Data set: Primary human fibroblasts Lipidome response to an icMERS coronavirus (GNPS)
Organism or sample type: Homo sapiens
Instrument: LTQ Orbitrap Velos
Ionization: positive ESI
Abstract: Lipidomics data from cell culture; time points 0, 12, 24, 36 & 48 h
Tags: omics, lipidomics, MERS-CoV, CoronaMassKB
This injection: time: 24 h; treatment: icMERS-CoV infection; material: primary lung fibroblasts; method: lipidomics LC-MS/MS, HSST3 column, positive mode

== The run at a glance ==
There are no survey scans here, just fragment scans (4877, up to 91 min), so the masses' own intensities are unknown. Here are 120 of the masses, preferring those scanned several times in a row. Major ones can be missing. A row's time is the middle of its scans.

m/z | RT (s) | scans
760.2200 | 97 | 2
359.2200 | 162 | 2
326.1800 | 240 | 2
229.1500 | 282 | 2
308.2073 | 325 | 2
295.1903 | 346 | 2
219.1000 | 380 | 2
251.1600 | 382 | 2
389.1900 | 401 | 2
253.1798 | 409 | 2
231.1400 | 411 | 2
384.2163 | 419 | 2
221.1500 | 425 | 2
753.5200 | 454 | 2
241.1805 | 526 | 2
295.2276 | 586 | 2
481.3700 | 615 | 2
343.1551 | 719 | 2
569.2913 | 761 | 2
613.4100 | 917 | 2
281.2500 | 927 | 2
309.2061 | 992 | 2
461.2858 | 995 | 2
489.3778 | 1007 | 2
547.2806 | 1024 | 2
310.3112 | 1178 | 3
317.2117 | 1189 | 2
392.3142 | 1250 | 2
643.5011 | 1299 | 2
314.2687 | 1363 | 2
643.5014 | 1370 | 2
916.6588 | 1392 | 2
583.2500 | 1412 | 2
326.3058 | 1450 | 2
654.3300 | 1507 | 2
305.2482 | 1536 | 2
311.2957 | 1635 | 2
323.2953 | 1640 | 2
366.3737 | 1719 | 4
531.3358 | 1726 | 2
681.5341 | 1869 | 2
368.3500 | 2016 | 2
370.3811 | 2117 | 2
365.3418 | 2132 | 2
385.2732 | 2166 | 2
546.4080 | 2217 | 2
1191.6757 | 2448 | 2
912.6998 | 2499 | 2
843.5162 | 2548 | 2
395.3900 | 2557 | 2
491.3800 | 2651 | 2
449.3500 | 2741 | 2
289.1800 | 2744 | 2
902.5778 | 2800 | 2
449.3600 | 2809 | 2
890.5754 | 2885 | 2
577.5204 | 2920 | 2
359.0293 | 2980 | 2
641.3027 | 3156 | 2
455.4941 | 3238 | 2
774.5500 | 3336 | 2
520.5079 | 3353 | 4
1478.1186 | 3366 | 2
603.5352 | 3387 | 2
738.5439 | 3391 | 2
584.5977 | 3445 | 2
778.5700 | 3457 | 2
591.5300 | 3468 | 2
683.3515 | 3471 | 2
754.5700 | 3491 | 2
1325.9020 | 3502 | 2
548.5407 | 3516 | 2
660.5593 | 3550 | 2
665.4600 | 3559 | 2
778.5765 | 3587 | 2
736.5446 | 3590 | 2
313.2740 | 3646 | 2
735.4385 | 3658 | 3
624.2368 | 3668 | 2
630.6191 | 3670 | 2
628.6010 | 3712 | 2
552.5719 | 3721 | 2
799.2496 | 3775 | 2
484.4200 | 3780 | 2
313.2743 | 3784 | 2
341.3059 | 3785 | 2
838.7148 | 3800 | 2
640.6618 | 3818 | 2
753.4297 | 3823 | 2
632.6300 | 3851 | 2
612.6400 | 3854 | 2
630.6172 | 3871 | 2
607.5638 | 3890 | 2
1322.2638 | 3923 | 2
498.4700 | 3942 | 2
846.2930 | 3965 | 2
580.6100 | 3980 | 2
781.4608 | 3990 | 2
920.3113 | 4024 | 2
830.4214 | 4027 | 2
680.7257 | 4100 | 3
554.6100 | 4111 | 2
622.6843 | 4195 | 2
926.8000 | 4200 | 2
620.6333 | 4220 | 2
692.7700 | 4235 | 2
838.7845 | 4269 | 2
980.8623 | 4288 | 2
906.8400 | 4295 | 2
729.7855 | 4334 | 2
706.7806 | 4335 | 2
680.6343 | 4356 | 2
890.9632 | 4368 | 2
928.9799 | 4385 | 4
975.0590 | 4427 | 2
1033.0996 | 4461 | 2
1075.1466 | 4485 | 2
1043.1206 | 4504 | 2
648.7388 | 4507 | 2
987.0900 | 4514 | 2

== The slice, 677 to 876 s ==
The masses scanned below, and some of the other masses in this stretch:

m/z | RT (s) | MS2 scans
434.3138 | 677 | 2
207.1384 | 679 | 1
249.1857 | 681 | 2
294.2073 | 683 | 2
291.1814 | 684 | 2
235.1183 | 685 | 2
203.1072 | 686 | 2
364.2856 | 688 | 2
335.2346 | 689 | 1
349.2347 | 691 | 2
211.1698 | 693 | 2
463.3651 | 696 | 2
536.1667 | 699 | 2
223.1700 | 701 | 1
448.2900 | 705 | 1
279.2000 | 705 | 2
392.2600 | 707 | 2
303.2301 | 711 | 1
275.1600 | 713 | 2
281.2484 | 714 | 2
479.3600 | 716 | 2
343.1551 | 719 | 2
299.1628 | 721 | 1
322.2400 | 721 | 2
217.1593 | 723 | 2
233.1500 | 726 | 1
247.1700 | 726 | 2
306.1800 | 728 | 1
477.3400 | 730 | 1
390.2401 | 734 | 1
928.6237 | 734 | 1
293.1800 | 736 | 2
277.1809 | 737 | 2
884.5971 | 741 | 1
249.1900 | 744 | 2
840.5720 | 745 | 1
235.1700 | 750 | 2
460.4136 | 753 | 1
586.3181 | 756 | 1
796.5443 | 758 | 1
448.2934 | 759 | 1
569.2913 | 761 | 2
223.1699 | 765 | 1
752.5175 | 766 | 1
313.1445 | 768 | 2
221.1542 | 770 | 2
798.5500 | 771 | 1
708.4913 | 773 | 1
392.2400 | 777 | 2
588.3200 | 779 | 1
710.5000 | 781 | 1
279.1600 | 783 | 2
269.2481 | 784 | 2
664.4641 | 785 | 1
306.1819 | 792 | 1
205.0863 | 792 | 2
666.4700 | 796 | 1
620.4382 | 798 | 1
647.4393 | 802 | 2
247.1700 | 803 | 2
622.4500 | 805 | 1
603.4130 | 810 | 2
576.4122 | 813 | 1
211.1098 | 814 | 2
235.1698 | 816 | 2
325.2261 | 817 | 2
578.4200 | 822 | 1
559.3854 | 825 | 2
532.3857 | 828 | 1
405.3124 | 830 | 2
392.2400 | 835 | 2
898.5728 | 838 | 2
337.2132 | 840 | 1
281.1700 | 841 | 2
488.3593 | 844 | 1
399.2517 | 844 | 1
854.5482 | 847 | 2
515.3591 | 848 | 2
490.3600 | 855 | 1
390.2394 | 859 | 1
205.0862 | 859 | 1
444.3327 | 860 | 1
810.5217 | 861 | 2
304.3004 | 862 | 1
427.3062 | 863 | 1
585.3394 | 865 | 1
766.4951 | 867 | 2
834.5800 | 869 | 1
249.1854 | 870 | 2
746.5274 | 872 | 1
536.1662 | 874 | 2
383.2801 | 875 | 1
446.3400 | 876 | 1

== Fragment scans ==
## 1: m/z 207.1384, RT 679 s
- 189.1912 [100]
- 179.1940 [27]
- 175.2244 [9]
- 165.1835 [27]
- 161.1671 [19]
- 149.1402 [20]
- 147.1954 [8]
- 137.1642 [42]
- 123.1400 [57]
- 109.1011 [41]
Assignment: By mass alone: 109.1011 C8H13+. No confident formula. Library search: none.

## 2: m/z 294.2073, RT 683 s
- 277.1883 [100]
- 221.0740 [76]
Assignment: Tentative composition C17H28NO3+. Some main peaks are unassigned, so the spectrum may be mixed.

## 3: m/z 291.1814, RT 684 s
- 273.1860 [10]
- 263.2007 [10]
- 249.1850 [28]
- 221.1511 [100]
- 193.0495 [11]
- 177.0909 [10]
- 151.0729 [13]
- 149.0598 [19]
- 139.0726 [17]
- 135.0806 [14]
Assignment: Candidate ion formulas, none certain: C15H23N4O2+ 0.20. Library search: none.

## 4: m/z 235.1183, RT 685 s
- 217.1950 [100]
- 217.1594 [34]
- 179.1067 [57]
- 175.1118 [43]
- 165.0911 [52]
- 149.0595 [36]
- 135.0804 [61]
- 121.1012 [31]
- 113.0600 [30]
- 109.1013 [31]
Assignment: No confident formula. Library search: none.

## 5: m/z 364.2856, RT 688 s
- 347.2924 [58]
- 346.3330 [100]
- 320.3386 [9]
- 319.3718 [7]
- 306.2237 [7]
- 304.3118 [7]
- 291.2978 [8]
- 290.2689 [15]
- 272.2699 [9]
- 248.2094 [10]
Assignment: Tentative composition C22H38NO3+. Some main peaks are unassigned, so the spectrum may be mixed.

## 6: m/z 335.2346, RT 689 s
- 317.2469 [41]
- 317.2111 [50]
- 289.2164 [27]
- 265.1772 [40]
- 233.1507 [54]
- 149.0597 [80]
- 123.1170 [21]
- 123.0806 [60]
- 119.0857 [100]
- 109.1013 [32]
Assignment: By mass alone: 123.1170 C9H15+, 119.0857 C9H11+, 109.1013 C8H13+. No confident formula. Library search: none.

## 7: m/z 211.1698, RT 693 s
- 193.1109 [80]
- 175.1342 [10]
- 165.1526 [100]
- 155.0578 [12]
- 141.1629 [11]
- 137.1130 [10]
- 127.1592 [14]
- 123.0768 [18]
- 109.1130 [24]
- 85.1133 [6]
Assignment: Ion formula C13H23O2+; adduct and structure open. This scan alone may not settle the call. Some main peaks are unassigned, so the spectrum may be mixed.

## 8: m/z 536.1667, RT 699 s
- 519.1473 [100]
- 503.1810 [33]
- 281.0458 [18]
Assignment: Reads as siloxane background ion. This scan alone may not settle the call. Confidence 0.93.

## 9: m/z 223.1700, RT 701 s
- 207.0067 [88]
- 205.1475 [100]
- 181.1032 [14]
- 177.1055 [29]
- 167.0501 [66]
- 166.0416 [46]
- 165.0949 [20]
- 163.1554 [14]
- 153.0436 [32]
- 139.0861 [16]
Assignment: Ion formula C14H23O2+; adduct and structure open. This scan alone may not settle the call. Some main peaks are unassigned, so the spectrum may be mixed.

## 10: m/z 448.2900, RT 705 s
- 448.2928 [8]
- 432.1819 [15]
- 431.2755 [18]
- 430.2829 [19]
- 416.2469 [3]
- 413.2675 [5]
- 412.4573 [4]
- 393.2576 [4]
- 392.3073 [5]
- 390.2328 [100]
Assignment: No confident formula. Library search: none.

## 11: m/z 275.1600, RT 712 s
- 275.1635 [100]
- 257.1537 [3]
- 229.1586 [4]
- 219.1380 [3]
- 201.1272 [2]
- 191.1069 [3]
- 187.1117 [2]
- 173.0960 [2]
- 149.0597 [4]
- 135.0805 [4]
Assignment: No confident formula. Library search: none.

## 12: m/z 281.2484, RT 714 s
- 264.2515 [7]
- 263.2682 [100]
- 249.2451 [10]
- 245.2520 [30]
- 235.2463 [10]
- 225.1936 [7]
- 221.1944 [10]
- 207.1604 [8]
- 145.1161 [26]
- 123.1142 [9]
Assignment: Tentative composition C18H33O2+. This scan alone may not settle the call. Some main peaks are unassigned, so the spectrum may be mixed.

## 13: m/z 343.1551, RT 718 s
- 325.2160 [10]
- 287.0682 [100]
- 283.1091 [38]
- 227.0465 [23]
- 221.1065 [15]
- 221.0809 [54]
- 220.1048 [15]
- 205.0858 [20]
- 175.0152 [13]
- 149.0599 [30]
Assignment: Probably not a sample metabolite as such: calcium adduct ion, CaC14H27N2O5+. Confidence 0.51.

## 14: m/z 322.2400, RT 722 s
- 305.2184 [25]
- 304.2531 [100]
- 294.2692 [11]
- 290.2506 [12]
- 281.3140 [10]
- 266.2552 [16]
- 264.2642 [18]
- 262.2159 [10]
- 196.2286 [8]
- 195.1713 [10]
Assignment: Tentative composition C19H32NO3+. This scan alone may not settle the call.

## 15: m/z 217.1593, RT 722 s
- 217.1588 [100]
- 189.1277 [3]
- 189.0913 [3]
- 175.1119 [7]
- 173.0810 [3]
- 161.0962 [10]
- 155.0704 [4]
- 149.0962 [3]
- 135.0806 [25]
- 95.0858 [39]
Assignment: C15H21O+; most likely C15H20O as [M+H]+. No structure assigned. Confidence 0.84.
Peaks: 217.1588 C15H21O+ (precursor); 189.1277 C13H17O+ loss of C2H4; 175.1119 C12H15O+ loss of C3H6; 161.0962 C11H13O+ loss of C4H8; 149.0962 C10H13O+ loss of C5H8; 135.0806 C9H11O+ loss of C6H10; 95.0858 C7H11+ loss of C8H10O

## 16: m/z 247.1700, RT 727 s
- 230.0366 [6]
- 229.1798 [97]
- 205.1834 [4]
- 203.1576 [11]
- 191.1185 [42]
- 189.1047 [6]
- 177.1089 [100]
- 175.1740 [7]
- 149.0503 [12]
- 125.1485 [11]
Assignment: Ion formula C16H23O2+; adduct and structure open. This scan alone may not settle the call. Some main peaks are unassigned, so the spectrum may be mixed.

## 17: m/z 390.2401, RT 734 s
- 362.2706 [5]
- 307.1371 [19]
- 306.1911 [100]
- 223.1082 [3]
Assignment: Tentative composition C21H32N3O4+. This scan alone may not settle the call.

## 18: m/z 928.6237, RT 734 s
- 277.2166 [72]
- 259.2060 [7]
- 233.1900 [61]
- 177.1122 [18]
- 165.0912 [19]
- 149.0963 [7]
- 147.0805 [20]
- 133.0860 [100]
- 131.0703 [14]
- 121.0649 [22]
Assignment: C46H90NO17+; most likely C46H86O17 as [M+NH4]+. No structure assigned. Confidence 0.76.
Chance of each structure for C46H86O17 [M+NH4]+: CC(C)(C)CC(C)(C)c1ccc(OCCOCCOCCOCCOCCOCCOCCOCCOCCOCCOCCOCCOCCOCCOCCOCCO)cc1 27%; CCCCCCCCc1ccc(OCCOCCOCCOCCOCCOCCOCCOCCOCCOCCOCCOCCOCCOCCOCCOCCO)cc1 13%; something else 60%
Peaks: 277.2166 C18H29O2+; 259.2060 C18H27O+; 233.1900 C16H25O+; 177.1122 C8H17O4+; 165.0912 C10H13O2+; 149.0963 C10H13O+; 147.0805 C10H11O+; 133.0860 C6H13O3+; 131.0703 C6H11O3+; 121.0649 C8H9O+

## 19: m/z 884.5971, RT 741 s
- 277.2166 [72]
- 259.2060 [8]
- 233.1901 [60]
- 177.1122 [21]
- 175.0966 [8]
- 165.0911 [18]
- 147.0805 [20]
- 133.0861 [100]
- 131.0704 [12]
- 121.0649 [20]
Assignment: C44H86NO16+; most likely C44H82O16 as [M+NH4]+. No structure assigned. Confidence 0.72.
Chance of each structure for C44H82O16 [M+NH4]+: CC(C)(C)CC(C)(C)c1ccc(OCCOCCOCCOCCOCCOCCOCCOCCOCCOCCOCCOCCOCCOCCOCCO)cc1 31%; CCCCCCCCc1ccc(OCCOCCOCCOCCOCCOCCOCCOCCOCCOCCOCCOCCOCCOCCOCCO)cc1 12%; something else 57%
Peaks: 277.2166 C18H29O2+; 259.2060 C18H27O+; 233.1901 C16H25O+; 177.1122 C8H17O4+; 175.0966 C8H15O4+; 165.0911 C10H13O2+; 147.0805 C10H11O+; 133.0861 C6H13O3+; 131.0704 C6H11O3+; 121.0649 C8H9O+

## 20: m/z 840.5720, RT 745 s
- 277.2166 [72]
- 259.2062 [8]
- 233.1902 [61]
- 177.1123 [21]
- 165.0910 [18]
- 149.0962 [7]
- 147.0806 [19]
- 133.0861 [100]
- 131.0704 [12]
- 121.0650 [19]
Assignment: [M+NH4]+ of C42H78O15; a weak lead is Triton X-100.14, CC(C)(C)CC(C)(C)c1ccc(OCCOCCOCCOCCOCCOCCOCCOCCOCCOCCOCCOCCOCCOCCO)cc1 or something close to it. Confidence 0.51.
Chance of each structure for C42H78O15 [M+NH4]+: Triton X-100.14, CC(C)(C)CC(C)(C)c1ccc(OCCOCCOCCOCCOCCOCCOCCOCCOCCOCCOCCOCCOCCOCCO)cc1 35%; CCCCCCCCc1ccc(OCCOCCOCCOCCOCCOCCOCCOCCOCCOCCOCCOCCOCCOCCO)cc1 15%; something else 50%
Peaks: 277.2166 C18H29O2+; 259.2062 C18H27O+; 233.1902 C16H25O+; 177.1123 C8H17O4+; 165.0910 C10H13O2+; 149.0962 C10H13O+; 147.0806 C10H11O+; 133.0861 C6H13O3+; 131.0704 C6H11O3+; 121.0650 C8H9O+

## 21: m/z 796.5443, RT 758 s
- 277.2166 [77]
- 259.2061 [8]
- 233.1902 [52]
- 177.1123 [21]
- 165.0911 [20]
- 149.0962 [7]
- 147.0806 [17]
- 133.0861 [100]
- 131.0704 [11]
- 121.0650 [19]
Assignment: [M+NH4]+ of C40H74O14; a weak lead is Triton X-100.13, CC(C)(C)CC(C)(C)c1ccc(OCCOCCOCCOCCOCCOCCOCCOCCOCCOCCOCCOCCOCCO)cc1 or something close to it. Confidence 0.51.
Chance of each structure for C40H74O14 [M+NH4]+: Triton X-100.13, CC(C)(C)CC(C)(C)c1ccc(OCCOCCOCCOCCOCCOCCOCCOCCOCCOCCOCCOCCOCCO)cc1 36%; CCCCCCCCc1ccc(OCCOCCOCCOCCOCCOCCOCCOCCOCCOCCOCCOCCOCCO)cc1 13%; something else 51%
Peaks: 277.2166 C18H29O2+; 259.2061 C18H27O+; 233.1902 C16H25O+; 177.1123 C8H17O4+; 165.0911 C10H13O2+; 149.0962 C10H13O+; 147.0806 C10H11O+; 133.0861 C6H13O3+; 131.0704 C6H11O3+; 121.0650 C8H9O+

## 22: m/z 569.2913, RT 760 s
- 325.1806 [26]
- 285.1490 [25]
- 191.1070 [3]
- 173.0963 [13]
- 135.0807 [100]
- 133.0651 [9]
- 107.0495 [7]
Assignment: [M+H]+ of C36H40O6; a weak lead is CC(C)(c1ccc(O)cc1)c1ccc(OCC(O)COc2ccc(C(C)(C)c3ccc(OCC4CO4)cc3)cc2)cc1 or something close to it. Confidence 0.51. Likely class: Benzene and substituted derivatives.
Peaks: 325.1806 C21H25O3+; 285.1490 C18H21O3+; 173.0963 C12H13O+; 135.0807 C9H11O+; 133.0651 C9H9O+; 107.0495 C7H7O+

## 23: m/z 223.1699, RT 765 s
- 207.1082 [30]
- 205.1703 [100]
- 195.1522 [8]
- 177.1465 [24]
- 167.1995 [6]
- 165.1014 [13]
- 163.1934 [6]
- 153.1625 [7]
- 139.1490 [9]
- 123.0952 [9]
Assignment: Tentative composition C14H23O2+. This scan alone may not settle the call. Some main peaks are unassigned, so the spectrum may be mixed.

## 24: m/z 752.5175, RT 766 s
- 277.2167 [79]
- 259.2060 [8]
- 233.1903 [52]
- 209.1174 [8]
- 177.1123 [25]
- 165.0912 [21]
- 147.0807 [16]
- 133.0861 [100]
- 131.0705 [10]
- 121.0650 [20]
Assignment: [M+NH4]+ of C38H70O13; a weak lead is CC(C)(C)CC(C)(C)c1ccc(OCCOCCOCCOCCOCCOCCOCCOCCOCCOCCOCCOCCO)cc1 or something close to it. Confidence 0.51.
Chance of each structure for C38H70O13 [M+NH4]+: CC(C)(C)CC(C)(C)c1ccc(OCCOCCOCCOCCOCCOCCOCCOCCOCCOCCOCCOCCO)cc1 32%; CCCCCCCCc1ccc(OCCOCCOCCOCCOCCOCCOCCOCCOCCOCCOCCOCCO)cc1 17%; something else 51%
Peaks: 277.2167 C18H29O2+; 259.2060 C18H27O+; 233.1903 C16H25O+; 209.1174 C12H17O3+; 177.1123 C8H17O4+; 165.0912 C10H13O2+; 147.0807 C10H11O+; 133.0861 C6H13O3+; 131.0705 C6H11O3+; 121.0650 C8H9O+

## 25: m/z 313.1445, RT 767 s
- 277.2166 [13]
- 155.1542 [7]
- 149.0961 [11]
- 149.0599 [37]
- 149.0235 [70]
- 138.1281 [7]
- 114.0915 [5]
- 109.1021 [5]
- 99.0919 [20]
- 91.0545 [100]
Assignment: [M+H]+ of C19H20O4; a weak lead is Benzyl butyl phthalate, CCCCOC(=O)c1ccccc1C(=O)OCc1ccccc1 or something close to it. Confidence 0.68. Likely class: Benzene and substituted derivatives.
Chance of each structure for C19H20O4 [M+H]+: Benzyl butyl phthalate, CCCCOC(=O)c1ccccc1C(=O)OCc1ccccc1 44%; something else 56%
Peaks: 149.0961 C10H13O+ loss of C9H8O3; 149.0599 C9H9O2+ loss of C10H12O2; 149.0235 C8H5O3+ loss of C11H16O; 109.1021 C8H13+; 91.0545 C7H7+

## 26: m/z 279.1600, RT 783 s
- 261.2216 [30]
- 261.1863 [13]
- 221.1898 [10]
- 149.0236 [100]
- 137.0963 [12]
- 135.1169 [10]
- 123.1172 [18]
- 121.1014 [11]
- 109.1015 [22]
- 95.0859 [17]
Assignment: C16H23O4+; most likely C16H22O4 as [M+H]+. No structure assigned. Confidence 0.96. Likely class: Benzene and substituted derivatives.
Chance of each structure for C16H22O4 [M+H]+: Dibutyl phthalate, CCCCOC(=O)c1ccccc1C(=O)OCCCC 20%; Diisobutyl phthalate, CC(C)COC(=O)c1ccccc1C(=O)OCC(C)C 11%; MEHP, CCCCC(CC)COC(=O)c1ccccc1C(=O)O 6%; Octyl hydrogen phthalate, CCCCCCCCOC(=O)c1ccccc1C(=O)O 4%; something else 59%
Peaks: 149.0236 C8H5O3+ loss of C8H18O; 137.0963 C9H13O+ loss of C7H10O3; 135.1169 C10H15+ loss of C6H8O4; 123.1172 C9H15+ loss of C7H8O4; 121.1014 C9H13+ loss of C7H10O4; 109.1015 C8H13+ loss of C8H10O4; 95.0859 C7H11+ loss of C9H12O4

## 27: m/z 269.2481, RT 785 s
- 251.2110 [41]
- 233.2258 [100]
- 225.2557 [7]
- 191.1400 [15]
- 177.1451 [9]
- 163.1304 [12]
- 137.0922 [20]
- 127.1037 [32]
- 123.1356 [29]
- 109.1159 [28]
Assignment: C17H33O2+; most likely C17H32O2 as [M+H]+. No structure assigned. Some main peaks are unassigned, so the spectrum may be mixed.

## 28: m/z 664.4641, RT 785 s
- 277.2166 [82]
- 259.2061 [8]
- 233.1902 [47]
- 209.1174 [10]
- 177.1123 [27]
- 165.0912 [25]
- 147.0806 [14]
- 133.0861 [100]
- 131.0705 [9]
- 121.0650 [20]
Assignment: [M+NH4]+ of C34H62O11; a weak lead is Oxtoxynol-10, CC(C)(C)CC(C)(C)c1ccc(OCCOCCOCCOCCOCCOCCOCCOCCOCCOCCO)cc1 or something close to it. Confidence 0.51. Likely class: Benzene and substituted derivatives.
Chance of each structure for C34H62O11 [M+NH4]+: Oxtoxynol-10, CC(C)(C)CC(C)(C)c1ccc(OCCOCCOCCOCCOCCOCCOCCOCCOCCOCCO)cc1 32%; CCCCCCCCc1ccc(OCCOCCOCCOCCOCCOCCOCCOCCOCCOCCO)cc1 9%; CCCCCC(C)(C)c1ccc(OCCOCCOCCOCCOCCOCCOCCOCCOCCOCCO)cc1 3%; something else 56%
Peaks: 277.2166 C18H29O2+; 259.2061 C18H27O+; 233.1902 C16H25O+; 209.1174 C12H17O3+; 177.1123 C8H17O4+; 165.0912 C10H13O2+; 147.0806 C10H11O+; 133.0861 C6H13O3+; 131.0705 C6H11O3+; 121.0650 C8H9O+

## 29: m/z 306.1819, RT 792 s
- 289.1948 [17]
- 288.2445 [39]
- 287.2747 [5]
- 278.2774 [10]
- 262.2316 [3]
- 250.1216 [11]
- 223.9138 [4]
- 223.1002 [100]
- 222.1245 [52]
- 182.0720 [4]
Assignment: Tentative composition C16H24N3O3+. This scan alone may not settle the call. Confidence 0.69.
Peaks: 223.1002 C15H13NO+•; 222.1245 C11H16N3O2+ loss of C5H8O

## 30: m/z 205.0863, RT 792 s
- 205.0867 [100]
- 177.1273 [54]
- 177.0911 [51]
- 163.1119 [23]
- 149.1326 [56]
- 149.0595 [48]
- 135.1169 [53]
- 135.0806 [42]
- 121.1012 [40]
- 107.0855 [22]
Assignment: Ion formula C12H13O3+; adduct and structure open. Confidence 0.94.
Peaks: 205.0867 C12H13O3+ (precursor); 177.0911 C11H13O2+ loss of CO; 149.0595 C9H9O2+ loss of C3H4O; 135.0806 C9H11O+ loss of C3H2O2; 121.1012 C9H13+ loss of C3O3; 107.0855 C8H11+ loss of C4H2O3

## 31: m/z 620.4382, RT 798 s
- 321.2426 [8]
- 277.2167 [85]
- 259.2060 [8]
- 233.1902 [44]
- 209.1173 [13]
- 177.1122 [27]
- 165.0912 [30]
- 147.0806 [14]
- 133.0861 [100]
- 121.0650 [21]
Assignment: [M+NH4]+ of C32H58O10; a weak lead is CCCCCCCCc1ccc(OCCOCCOCCOCCOCCOCCOCCOCCOCCO)cc1 or something close to it. Confidence 0.52. Likely class: Benzene and substituted derivatives.
Peaks: 321.2426 C20H33O3+; 277.2167 C18H29O2+; 259.2060 C18H27O+; 233.1902 C16H25O+; 209.1173 C12H17O3+; 177.1122 C8H17O4+; 165.0912 C10H13O2+; 147.0806 C10H11O+; 133.0861 C6H13O3+; 121.0650 C8H9O+

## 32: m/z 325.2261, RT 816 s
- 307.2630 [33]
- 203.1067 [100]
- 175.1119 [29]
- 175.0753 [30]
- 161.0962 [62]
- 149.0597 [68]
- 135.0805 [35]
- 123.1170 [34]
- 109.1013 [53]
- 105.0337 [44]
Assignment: By mass alone: 123.1170 C9H15+, 109.1013 C8H13+. No confident formula. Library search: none.

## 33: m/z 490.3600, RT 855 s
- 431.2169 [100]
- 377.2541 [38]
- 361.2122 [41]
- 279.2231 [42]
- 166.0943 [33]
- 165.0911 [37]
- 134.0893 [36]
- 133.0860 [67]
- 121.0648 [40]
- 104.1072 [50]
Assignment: By mass alone: 104.1072 C5H14NO+. Possible markers: 104.1072 (choline). No confident formula. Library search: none.

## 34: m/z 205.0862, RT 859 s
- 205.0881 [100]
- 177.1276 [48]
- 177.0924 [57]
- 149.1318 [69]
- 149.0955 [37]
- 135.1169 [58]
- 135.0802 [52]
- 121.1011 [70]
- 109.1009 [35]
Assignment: Tentative composition C12H13O3+. This scan alone may not settle the call. Confidence 0.90.
Peaks: 205.0881 C12H13O3+ (precursor); 177.0924 C11H13O2+ loss of CO; 149.0955 C10H13O+ loss of C2O2; 135.0802 C9H11O+ loss of C3H2O2; 121.1011 C9H13+ loss of C3O3

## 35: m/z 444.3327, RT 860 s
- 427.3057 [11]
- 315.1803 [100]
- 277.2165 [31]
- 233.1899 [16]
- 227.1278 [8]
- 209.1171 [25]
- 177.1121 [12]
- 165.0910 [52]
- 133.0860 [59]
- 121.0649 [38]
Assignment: [M+NH4]+ of C24H42O6; best candidate, uncertain: CC(C)(C)CC(C)(C)c1ccc(OCCOCCOCCOCCOCCO)cc1. Confidence 0.58. Likely class: Benzene and substituted derivatives.
Chance of each structure for C24H42O6 [M+NH4]+: CC(C)(C)CC(C)(C)c1ccc(OCCOCCOCCOCCOCCO)cc1 58%; CCCCCC(C)(C)c1ccc(OCCOCCOCCOCCOCCO)cc1 4%; something else 38%
Peaks: 427.3057 C24H43O6+ loss of NH3; 315.1803 C16H27O6+ loss of C8H19N; 233.1899 C16H25O+; 227.1278 C12H19O4+; 209.1171 C12H17O3+; 165.0910 C10H13O2+; 121.0649 C8H9O+

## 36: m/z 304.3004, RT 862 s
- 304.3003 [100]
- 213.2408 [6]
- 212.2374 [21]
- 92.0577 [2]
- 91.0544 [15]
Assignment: [M]+ of C21H38N; a weak lead is Benzododecinium, CCCCCCCCCCCC[N+](C)(C)Cc1ccccc1 or something close to it. Confidence 0.62. Likely class: Benzene and substituted derivatives.
Peaks: 304.3003 C21H38N+ (precursor); 212.2374 C14H30N+ loss of C7H8; 91.0544 C7H7+

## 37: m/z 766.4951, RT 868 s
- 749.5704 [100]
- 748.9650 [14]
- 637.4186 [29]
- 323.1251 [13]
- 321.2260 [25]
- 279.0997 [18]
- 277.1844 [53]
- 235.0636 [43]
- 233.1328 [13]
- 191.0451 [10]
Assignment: Ion formula C38H72NO14+; adduct and structure open. This scan alone may not settle the call. Confidence 0.98.
Peaks: 637.4186 C32H61O12+ loss of C6H11NO2; 321.2260 C16H33O6+; 277.1844 C20H23N+•; 235.0636 C15H9NO2+•; 233.1328 C18H17+

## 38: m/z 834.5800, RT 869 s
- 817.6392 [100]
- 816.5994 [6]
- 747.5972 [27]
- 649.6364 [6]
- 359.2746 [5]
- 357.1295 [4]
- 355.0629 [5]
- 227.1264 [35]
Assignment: Tentative composition C40H84NO16+. This scan alone may not settle the call. Some main peaks are unassigned, so the spectrum may be mixed.

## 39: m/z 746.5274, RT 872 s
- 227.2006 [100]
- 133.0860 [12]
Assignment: [M+NH4]+ of C36H72O14; a weak lead is CCCCCCCCCCCC(=O)OCCOCCOCCOCCOCCOCCOCCOCCOCCOCCOCCOCCO or something close to it. Confidence 0.51. Likely class: Fatty Acyls.
Chance of each structure for C36H72O14 [M+NH4]+: CCCCCCCCCCCC(=O)OCCOCCOCCOCCOCCOCCOCCOCCOCCOCCOCCOCCO 40%; something else 60%
Peaks: 227.2006 C14H27O2+; 133.0860 C6H13O3+

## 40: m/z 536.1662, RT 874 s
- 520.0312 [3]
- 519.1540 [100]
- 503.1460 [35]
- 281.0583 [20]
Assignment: Reads as siloxane background ion. This scan alone may not settle the call. Confidence 0.93.

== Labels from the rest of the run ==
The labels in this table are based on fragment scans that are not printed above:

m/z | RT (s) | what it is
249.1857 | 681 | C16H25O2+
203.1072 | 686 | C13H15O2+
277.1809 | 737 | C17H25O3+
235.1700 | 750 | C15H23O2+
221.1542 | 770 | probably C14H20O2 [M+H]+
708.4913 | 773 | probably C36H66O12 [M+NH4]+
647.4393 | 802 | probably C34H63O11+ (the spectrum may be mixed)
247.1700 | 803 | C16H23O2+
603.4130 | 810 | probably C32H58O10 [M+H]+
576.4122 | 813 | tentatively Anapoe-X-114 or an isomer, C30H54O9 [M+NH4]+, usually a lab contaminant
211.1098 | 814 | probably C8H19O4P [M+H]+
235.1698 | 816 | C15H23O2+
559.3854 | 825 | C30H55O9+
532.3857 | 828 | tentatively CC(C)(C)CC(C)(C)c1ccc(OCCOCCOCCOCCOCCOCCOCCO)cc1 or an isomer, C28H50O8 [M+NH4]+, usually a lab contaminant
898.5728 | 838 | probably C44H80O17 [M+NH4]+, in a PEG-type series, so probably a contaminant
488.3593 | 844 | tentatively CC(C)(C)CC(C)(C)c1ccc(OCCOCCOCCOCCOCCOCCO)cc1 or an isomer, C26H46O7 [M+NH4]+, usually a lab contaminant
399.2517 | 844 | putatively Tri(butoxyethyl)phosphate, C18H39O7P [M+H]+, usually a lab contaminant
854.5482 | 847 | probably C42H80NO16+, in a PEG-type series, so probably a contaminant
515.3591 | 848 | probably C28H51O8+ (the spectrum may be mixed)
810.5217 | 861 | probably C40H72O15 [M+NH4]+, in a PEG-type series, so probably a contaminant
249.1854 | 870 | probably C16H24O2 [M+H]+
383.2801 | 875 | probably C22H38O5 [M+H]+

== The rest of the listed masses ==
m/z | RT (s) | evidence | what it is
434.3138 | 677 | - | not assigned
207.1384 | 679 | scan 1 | not assigned
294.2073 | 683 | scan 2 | tentatively C17H28NO3+ (the spectrum may be mixed)
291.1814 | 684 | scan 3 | not assigned
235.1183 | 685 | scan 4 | not assigned
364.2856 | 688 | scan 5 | tentatively C22H38NO3+ (the spectrum may be mixed)
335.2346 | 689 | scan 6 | not assigned
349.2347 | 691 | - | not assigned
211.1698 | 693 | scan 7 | probably C13H23O2+ (the spectrum may be mixed)
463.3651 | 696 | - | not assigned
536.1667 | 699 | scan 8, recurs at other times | probably a siloxane background ion (perhaps background, or a peak's tail)
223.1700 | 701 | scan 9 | probably C14H23O2+ (the spectrum may be mixed)
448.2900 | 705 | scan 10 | not assigned
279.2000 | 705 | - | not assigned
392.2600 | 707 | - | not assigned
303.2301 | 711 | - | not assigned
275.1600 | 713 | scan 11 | not assigned
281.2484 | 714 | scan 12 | tentatively C18H33O2+ (the spectrum may be mixed)
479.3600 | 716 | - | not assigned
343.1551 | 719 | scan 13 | probably a calcium adduct ion
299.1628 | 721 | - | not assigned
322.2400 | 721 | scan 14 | tentatively C19H32NO3+
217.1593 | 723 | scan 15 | probably C15H20O [M+H]+
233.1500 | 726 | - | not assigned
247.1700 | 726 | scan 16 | probably C16H23O2+ (the spectrum may be mixed)
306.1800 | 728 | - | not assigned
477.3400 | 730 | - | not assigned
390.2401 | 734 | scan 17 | tentatively C21H32N3O4+
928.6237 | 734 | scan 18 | probably C46H86O17 [M+NH4]+
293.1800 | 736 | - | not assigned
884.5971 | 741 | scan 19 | probably C44H82O16 [M+NH4]+
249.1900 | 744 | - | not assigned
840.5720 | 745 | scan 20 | tentatively Triton X-100.14 or an isomer, C42H78O15 [M+NH4]+, usually a lab contaminant
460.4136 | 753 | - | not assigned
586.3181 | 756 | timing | probably [M+NH4]+ of the molecule that gives 569.2913 (C36H40O6), usually a lab contaminant
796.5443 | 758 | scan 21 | tentatively Triton X-100.13 or an isomer, C40H74O14 [M+NH4]+, usually a lab contaminant
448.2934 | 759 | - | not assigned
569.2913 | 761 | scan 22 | tentatively CC(C)(c1ccc(O)cc1)c1ccc(OCC(O)COc2ccc(C(C)(C)c3ccc(OCC4CO4)cc3)cc2)cc1 or an isomer, C36H40O6 [M+H]+, usually a lab contaminant
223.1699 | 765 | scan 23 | tentatively C14H23O2+ (the spectrum may be mixed)
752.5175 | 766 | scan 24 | tentatively CC(C)(C)CC(C)(C)c1ccc(OCCOCCOCCOCCOCCOCCOCCOCCOCCOCCOCCOCCO)cc1 or an isomer, C38H70O13 [M+NH4]+, usually a lab contaminant
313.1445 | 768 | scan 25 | tentatively Benzyl butyl phthalate or an isomer, C19H20O4 [M+H]+, usually a lab contaminant
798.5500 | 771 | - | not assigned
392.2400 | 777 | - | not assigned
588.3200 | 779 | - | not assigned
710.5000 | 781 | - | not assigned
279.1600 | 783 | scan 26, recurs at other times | probably C16H22O4 [M+H]+ (perhaps background, or a peak's tail)
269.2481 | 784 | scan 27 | probably C17H32O2 [M+H]+ (the spectrum may be mixed)
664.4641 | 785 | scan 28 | tentatively Oxtoxynol-10 or an isomer, C34H62O11 [M+NH4]+, usually a lab contaminant
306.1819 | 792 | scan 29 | tentatively C16H24N3O3+
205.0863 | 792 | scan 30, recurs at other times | C12H13O3+ (perhaps background, or a peak's tail)
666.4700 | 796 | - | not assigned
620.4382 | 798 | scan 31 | tentatively CCCCCCCCc1ccc(OCCOCCOCCOCCOCCOCCOCCOCCOCCO)cc1 or an isomer, C32H58O10 [M+NH4]+, usually a lab contaminant
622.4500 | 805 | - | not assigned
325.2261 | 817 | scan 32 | not assigned
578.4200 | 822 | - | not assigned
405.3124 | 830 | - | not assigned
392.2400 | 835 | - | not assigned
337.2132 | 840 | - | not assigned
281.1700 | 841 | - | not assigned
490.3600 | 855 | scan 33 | not assigned
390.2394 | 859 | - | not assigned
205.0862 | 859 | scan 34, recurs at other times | tentatively C12H13O3+ (perhaps background, or a peak's tail)
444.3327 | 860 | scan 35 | tentatively CC(C)(C)CC(C)(C)c1ccc(OCCOCCOCCOCCOCCO)cc1, C24H42O6 [M+NH4]+, usually a lab contaminant
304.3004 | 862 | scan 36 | tentatively Benzododecinium or an isomer, C21H38N [M]+, usually a lab contaminant
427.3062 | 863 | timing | probably [M+H]+ of the molecule that gives 444.3327 (tentatively CC(C)(C)CC(C)(C)c1ccc(OCCOCCOCCOCCOCCO)cc1), usually a lab contaminant
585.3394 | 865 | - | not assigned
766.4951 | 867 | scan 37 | probably C38H72NO14+, in a PEG-type series, so probably a contaminant
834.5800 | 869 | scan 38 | tentatively C40H84NO16+ (the spectrum may be mixed)
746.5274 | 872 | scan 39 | tentatively CCCCCCCCCCCC(=O)OCCOCCOCCOCCOCCOCCOCCOCCOCCOCCOCCOCCO or an isomer, C36H72O14 [M+NH4]+, usually a lab contaminant
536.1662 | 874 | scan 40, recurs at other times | probably a siloxane background ion (perhaps background, or a peak's tail)
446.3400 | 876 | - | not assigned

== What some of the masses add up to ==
- At 761 s, 2 masses probably come from one molecule, tentatively CC(C)(c1ccc(O)cc1)c1ccc(OCC(O)COc2ccc(C(C)(C)c3ccc(OCC4CO4)cc3)cc2)cc1 or an isomer (C36H40O6), usually a lab contaminant: 569.2913 [M+H]+ and 586.3181 [M+NH4]+.
- At 860 s, 2 masses probably come from one molecule, tentatively CC(C)(C)CC(C)(C)c1ccc(OCCOCCOCCOCCOCCO)cc1 (C24H42O6), usually a lab contaminant: 444.3327 [M+NH4]+ and 427.3062 [M+H]+.